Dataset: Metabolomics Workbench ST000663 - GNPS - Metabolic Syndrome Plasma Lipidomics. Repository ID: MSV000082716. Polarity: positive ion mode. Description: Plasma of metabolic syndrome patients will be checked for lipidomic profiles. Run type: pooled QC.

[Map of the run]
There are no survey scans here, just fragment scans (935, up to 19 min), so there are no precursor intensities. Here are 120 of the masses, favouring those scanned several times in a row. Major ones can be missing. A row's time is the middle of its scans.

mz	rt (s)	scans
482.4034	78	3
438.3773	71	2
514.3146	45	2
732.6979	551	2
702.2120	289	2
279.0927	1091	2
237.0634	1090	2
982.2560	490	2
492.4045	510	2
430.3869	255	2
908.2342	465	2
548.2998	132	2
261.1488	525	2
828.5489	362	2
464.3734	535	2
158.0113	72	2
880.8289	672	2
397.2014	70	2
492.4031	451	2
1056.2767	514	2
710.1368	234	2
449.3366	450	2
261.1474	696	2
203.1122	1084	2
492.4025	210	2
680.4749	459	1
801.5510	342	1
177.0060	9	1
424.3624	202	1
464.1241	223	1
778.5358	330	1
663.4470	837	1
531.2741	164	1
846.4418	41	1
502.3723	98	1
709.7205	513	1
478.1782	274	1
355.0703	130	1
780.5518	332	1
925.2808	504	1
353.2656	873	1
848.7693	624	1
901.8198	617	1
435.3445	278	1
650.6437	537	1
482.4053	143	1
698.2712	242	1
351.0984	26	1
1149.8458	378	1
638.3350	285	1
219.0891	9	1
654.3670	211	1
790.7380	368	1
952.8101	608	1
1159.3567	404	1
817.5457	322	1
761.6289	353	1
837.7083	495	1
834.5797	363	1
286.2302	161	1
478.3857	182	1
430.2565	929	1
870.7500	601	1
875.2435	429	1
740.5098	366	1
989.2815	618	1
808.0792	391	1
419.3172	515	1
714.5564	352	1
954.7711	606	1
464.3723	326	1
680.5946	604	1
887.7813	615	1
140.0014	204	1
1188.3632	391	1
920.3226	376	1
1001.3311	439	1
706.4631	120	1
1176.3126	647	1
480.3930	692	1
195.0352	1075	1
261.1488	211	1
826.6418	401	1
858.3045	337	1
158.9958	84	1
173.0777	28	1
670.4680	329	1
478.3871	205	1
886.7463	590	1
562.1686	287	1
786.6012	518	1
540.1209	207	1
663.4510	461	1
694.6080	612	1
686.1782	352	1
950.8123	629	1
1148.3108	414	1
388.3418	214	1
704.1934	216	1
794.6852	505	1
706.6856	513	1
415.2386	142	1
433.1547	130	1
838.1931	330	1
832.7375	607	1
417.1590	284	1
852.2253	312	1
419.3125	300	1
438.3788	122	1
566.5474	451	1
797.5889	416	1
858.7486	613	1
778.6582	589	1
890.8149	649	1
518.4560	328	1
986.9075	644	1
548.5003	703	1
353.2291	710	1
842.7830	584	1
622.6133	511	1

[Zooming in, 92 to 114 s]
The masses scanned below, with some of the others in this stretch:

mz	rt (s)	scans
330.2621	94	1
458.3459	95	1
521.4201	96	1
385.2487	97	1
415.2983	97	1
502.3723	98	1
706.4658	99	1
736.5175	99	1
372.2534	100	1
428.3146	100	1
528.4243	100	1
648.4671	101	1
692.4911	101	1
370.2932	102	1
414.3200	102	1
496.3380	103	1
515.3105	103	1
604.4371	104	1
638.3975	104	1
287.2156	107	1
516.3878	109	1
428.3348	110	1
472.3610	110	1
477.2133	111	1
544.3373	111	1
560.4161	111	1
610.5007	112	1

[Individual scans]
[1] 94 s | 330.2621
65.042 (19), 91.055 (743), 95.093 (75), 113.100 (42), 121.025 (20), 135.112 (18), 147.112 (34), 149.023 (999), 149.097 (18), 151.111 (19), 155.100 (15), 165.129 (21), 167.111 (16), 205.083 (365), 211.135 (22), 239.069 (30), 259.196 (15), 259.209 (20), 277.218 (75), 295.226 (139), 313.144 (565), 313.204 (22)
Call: Composition C18H36NO4+; not identified further.

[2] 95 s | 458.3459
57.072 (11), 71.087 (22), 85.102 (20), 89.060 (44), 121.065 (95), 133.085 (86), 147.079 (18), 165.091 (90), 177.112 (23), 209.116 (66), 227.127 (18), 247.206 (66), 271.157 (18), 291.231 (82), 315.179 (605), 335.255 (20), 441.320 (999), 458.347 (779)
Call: Ion C25H48NO6+, likely [M+NH4]+ of C25H44O6; structure open. Likely class: Benzene and substituted derivatives.
Fragment ions: m/z 121.065 C8H9O+ | m/z 165.091 C10H13O2+ | m/z 209.116 C12H17O3+ | m/z 247.206 C17H27O+ | m/z 315.179 C16H27O6+ | m/z 441.320 C25H45O6+ | m/z 458.347 C25H48NO6+ (precursor)
Candidates for C25H44O6 [M+NH4]+, with the chance of each: 0.50 CCCCCCC(C)(C)c1ccc(OCCOCCOCCOCCOCCO)cc1 | 0.06 CCCCCCCCCc1ccc(OCCOCCOCCOCCOCCO)cc1 | 0.04 CCC(C)CCC(CC)c1ccc(OCCOCCOCCOCCOCCO)cc1 | 0.04 CCCCCC(C)(CC)c1ccc(OCCOCCOCCOCCOCCO)cc1 | 0.36 other

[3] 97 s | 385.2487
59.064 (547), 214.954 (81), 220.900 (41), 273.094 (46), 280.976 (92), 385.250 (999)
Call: Ion formula probably C20H37N2O3S+. This scan alone may not settle the call.

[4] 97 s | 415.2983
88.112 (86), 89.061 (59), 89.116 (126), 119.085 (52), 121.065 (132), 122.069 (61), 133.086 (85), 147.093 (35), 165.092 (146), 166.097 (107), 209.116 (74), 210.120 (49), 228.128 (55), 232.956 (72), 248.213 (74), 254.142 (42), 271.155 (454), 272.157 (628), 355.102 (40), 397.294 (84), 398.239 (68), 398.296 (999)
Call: Low-mass fragments fit 119.085 C9H11+, 88.112 C5H14N+. Formula: undetermined. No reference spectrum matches.

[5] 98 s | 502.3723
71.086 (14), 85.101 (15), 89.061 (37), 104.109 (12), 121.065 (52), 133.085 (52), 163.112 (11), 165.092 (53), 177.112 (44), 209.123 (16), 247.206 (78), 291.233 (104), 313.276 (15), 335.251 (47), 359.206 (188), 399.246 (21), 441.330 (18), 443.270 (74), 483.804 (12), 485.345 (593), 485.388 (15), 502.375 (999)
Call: Ion C27H52NO7+, likely [M+NH4]+ of C27H48O7; structure open. Likely class: Benzene and substituted derivatives.
Fragment ions: m/z 121.065 C8H9O+ | m/z 165.092 C10H13O2+ | m/z 247.206 C17H27O+ | m/z 359.206 C18H31O7+ | m/z 485.345 C27H49O7+ | m/z 502.375 C27H52NO7+ (precursor)
Candidates for C27H48O7 [M+NH4]+, with the chance of each: 0.13 CCCCCCC(C)(C)c1ccc(OCCOCCOCCOCCOCCOCCO)cc1 | 0.12 CCCCCCCCCc1ccc(OCCOCCOCCOCCOCCOCCO)cc1 | 0.75 other

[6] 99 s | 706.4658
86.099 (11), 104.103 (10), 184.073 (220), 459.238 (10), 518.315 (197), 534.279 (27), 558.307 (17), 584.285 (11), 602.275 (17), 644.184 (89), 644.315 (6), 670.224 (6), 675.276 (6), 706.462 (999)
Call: Ion formula probably C36H69NO10P+.

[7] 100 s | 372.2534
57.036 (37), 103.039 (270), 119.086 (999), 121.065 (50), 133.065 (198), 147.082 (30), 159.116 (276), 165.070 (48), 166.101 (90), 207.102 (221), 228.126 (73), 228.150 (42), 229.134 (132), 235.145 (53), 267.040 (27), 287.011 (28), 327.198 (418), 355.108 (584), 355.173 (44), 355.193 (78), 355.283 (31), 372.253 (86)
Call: Ion formula probably C23H34NO3+. This scan alone may not settle the call.
Fragment ions: m/z 103.039 C4H7O3+ | m/z 119.086 C9H11+ | m/z 121.065 C8H9O+ | m/z 133.065 C9H9O+ | m/z 159.116 C12H15+ | m/z 165.070 C13H9+ | m/z 207.102 C12H15O3+ | m/z 372.253 C23H34NO3+ (precursor)

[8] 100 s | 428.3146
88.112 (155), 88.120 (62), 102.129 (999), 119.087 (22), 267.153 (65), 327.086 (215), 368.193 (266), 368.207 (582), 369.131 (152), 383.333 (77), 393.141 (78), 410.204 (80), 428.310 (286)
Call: Ion formula probably C27H42NO3+.

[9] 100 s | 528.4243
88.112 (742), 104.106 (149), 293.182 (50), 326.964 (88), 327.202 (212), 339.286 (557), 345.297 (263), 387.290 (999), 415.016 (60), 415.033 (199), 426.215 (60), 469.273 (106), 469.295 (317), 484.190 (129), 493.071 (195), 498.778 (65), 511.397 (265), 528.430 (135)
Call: Precursor loses NH3 to 511.397. Candidate ion formulas, none certain: C30H58NO6+, score 0.62. If C30H58NO6+: peaks explained: 511.397 C30H55O6+, 345.297 C20H41O4+, 339.286 C21H39O3+. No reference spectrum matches.

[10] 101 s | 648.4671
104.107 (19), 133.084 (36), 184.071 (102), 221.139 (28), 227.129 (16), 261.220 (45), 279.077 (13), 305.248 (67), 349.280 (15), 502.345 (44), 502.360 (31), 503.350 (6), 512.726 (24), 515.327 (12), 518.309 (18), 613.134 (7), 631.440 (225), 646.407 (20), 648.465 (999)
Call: Precursor loses NH3 to 631.440. Low-mass fragments fit 104.107 C5H14NO+. Formula: undetermined. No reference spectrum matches.

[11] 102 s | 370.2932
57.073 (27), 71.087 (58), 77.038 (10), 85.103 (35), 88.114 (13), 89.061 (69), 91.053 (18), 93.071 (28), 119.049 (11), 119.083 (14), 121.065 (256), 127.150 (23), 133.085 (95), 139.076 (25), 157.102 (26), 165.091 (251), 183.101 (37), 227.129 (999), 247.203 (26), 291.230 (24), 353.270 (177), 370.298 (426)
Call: Ion C21H40NO4+, likely [M+NH4]+ of C21H36O4; structure open. Likely class: Phenol ethers.
Fragment ions: m/z 121.065 C8H9O+ | m/z 165.091 C10H13O2+ | m/z 227.129 C12H19O4+ | m/z 353.270 C21H37O4+ | m/z 370.298 C21H40NO4+ (precursor)
Candidates for C21H36O4 [M+NH4]+, with the chance of each: 0.29 CCCCCCC(C)(C)c1ccc(OCCOCCOCCO)cc1 | 0.71 other

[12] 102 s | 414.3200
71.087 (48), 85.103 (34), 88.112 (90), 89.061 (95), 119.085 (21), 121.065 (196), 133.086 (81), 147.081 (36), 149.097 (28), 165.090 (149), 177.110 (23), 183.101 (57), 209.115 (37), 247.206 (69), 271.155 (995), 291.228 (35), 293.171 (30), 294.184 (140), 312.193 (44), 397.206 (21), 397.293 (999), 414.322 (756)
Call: Composition C23H44NO5+; not identified further.
Fragment ions: m/z 71.087 C5H11+ | m/z 121.065 C8H9O+ | m/z 165.090 C10H13O2+ | m/z 183.101 C10H15O3+ | m/z 271.155 C14H23O5+ | m/z 397.293 C23H41O5+ | m/z 414.322 C23H44NO5+ (precursor)

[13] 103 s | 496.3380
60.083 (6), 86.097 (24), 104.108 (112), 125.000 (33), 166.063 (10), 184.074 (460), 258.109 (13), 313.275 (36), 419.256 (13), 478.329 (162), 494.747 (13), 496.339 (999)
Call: LPC 16:0, C24H50NO7P, [M+H]+; lysophosphatidylcholine by its class-specific fragments.
Fragment ions: m/z 86.097 C5H12N+ | m/z 104.108 C5H14NO+ | m/z 125.000 C2H6O4P+ | m/z 184.074 C5H15NO4P+ | m/z 313.275 C19H37O3+ | m/z 478.329 C24H49NO6P+ | m/z 496.339 C24H51NO7P+ (precursor)

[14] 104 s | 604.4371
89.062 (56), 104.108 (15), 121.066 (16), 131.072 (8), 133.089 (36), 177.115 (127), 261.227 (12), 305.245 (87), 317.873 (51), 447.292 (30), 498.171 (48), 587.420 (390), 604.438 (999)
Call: Composition C32H62NO9+; not identified further. This scan alone may not settle the call.

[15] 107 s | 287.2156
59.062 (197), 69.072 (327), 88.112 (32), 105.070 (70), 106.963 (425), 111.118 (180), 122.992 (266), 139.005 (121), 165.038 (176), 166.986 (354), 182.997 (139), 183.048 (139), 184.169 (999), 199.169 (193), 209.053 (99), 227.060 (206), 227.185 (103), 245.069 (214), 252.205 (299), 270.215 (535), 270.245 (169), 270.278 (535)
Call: Low-mass fragments fit 111.118 C8H15+. Formula: undetermined. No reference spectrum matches.

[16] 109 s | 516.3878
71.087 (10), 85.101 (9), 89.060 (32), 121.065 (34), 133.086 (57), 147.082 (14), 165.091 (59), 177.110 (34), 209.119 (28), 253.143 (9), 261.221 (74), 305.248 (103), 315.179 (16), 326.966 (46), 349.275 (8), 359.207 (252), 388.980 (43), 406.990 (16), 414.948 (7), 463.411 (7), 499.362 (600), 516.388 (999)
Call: Ion C28H54NO7+, likely [M+NH4]+ of C28H50O7; structure open. Likely class: Benzene and substituted derivatives.
Fragment ions: m/z 121.065 C8H9O+ | m/z 165.091 C10H13O2+ | m/z 261.221 C18H29O+ | m/z 359.207 C18H31O7+ | m/z 499.362 C28H51O7+ | m/z 516.388 C28H54NO7+ (precursor)
Candidates for C28H50O7 [M+NH4]+, with the chance of each: 0.08 CCCCCCCCCCc1ccc(OCCOCCOCCOCCOCCOCCO)cc1 | 0.03 CCCCCCCC(C)(C)c1ccc(OCCOCCOCCOCCOCCOCCO)cc1 (in silico) | 0.89 other

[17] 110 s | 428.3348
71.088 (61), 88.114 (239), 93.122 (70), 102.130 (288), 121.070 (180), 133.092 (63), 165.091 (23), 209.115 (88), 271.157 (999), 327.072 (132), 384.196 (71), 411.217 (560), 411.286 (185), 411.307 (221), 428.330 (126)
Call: Composition C24H46NO5+; not identified further. This scan alone may not settle the call. Some main peaks are unassigned, so the spectrum may be mixed.

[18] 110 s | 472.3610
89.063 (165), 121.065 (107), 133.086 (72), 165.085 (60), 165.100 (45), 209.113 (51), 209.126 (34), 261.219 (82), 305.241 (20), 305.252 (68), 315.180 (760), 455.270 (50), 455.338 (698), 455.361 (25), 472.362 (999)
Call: Ion C26H50NO6+, likely [M+NH4]+ of C26H46O6; structure open. Likely class: Benzene and substituted derivatives.
Fragment ions: m/z 121.065 C8H9O+ | m/z 315.180 C16H27O6+ | m/z 455.338 C26H47O6+ | m/z 472.362 C26H50NO6+ (precursor)

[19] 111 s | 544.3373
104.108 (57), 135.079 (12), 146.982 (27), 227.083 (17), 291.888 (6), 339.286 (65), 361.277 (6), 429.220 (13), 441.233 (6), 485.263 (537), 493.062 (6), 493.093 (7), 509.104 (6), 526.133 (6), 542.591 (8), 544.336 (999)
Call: Ion C26H52NNaO7P+, likely [M+Na]+ of C26H52NO7P; structure open. Likely class: Glycerophospholipids.
Fragment ions: m/z 104.108 C5H14NO+ | m/z 146.982 C2H5NaO4P+ | m/z 339.286 C19H40NaO3+ | m/z 485.263 C23H43NaO7P+ | m/z 544.336 C26H52NNaO7P+ (precursor)

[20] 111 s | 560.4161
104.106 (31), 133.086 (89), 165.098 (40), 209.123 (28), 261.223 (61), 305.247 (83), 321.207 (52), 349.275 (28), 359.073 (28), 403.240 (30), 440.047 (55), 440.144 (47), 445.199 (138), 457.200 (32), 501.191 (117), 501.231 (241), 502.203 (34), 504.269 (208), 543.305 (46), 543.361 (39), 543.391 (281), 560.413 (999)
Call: Precursor loses NH3 to 543.391. Low-mass fragments fit 104.106 C5H14NO+. Formula: undetermined. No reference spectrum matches.

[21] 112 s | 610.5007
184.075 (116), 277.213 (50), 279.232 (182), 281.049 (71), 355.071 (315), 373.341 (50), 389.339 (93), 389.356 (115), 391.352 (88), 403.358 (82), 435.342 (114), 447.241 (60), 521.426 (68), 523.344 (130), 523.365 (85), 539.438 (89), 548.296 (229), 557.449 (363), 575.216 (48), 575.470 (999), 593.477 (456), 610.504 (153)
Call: Ion C36H68NO6+, likely [M+NH4]+ of C36H64O6; structure open. This scan alone may not settle the call.
Fragment ions: m/z 184.075 C12H10NO+ | m/z 279.232 C18H31O2+ | m/z 389.339 C26H45O2+ | m/z 403.358 C27H47O2+ | m/z 575.470 C36H63O5+ | m/z 593.477 C36H65O6+ | m/z 610.504 C36H68NO6+ (precursor)

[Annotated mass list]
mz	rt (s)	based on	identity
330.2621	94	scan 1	probably C18H36NO4+
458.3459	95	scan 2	probably C25H44O6 [M+NH4]+, in a PEG-type series, so probably a contaminant
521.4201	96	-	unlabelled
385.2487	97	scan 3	tentatively C20H37N2O3S+
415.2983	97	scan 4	unlabelled
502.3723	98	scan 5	probably C27H48O7 [M+NH4]+, in a PEG-type series, so probably a contaminant
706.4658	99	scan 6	tentatively C36H69NO10P+
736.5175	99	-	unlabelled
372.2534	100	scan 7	tentatively C23H34NO3+
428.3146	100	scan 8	tentatively C27H42NO3+
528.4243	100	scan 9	unlabelled
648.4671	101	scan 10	unlabelled
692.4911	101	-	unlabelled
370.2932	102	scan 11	probably C21H36O4 [M+NH4]+, in a PEG-type series, so probably a contaminant
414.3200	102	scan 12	C23H44NO5+, in a PEG-type series, so probably a contaminant
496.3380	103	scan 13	LPC 16:0, C24H50NO7P [M+H]+
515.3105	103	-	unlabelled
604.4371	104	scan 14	probably C32H62NO9+
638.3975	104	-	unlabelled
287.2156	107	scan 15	unlabelled
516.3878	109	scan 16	probably C28H50O7 [M+NH4]+
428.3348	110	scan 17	probably C24H46NO5+ (the spectrum may be mixed)
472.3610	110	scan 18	probably C26H46O6 [M+NH4]+
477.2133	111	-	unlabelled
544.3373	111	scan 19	probably C26H52NO7P [M+Na]+
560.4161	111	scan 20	unlabelled
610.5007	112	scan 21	probably C36H64O6 [M+NH4]+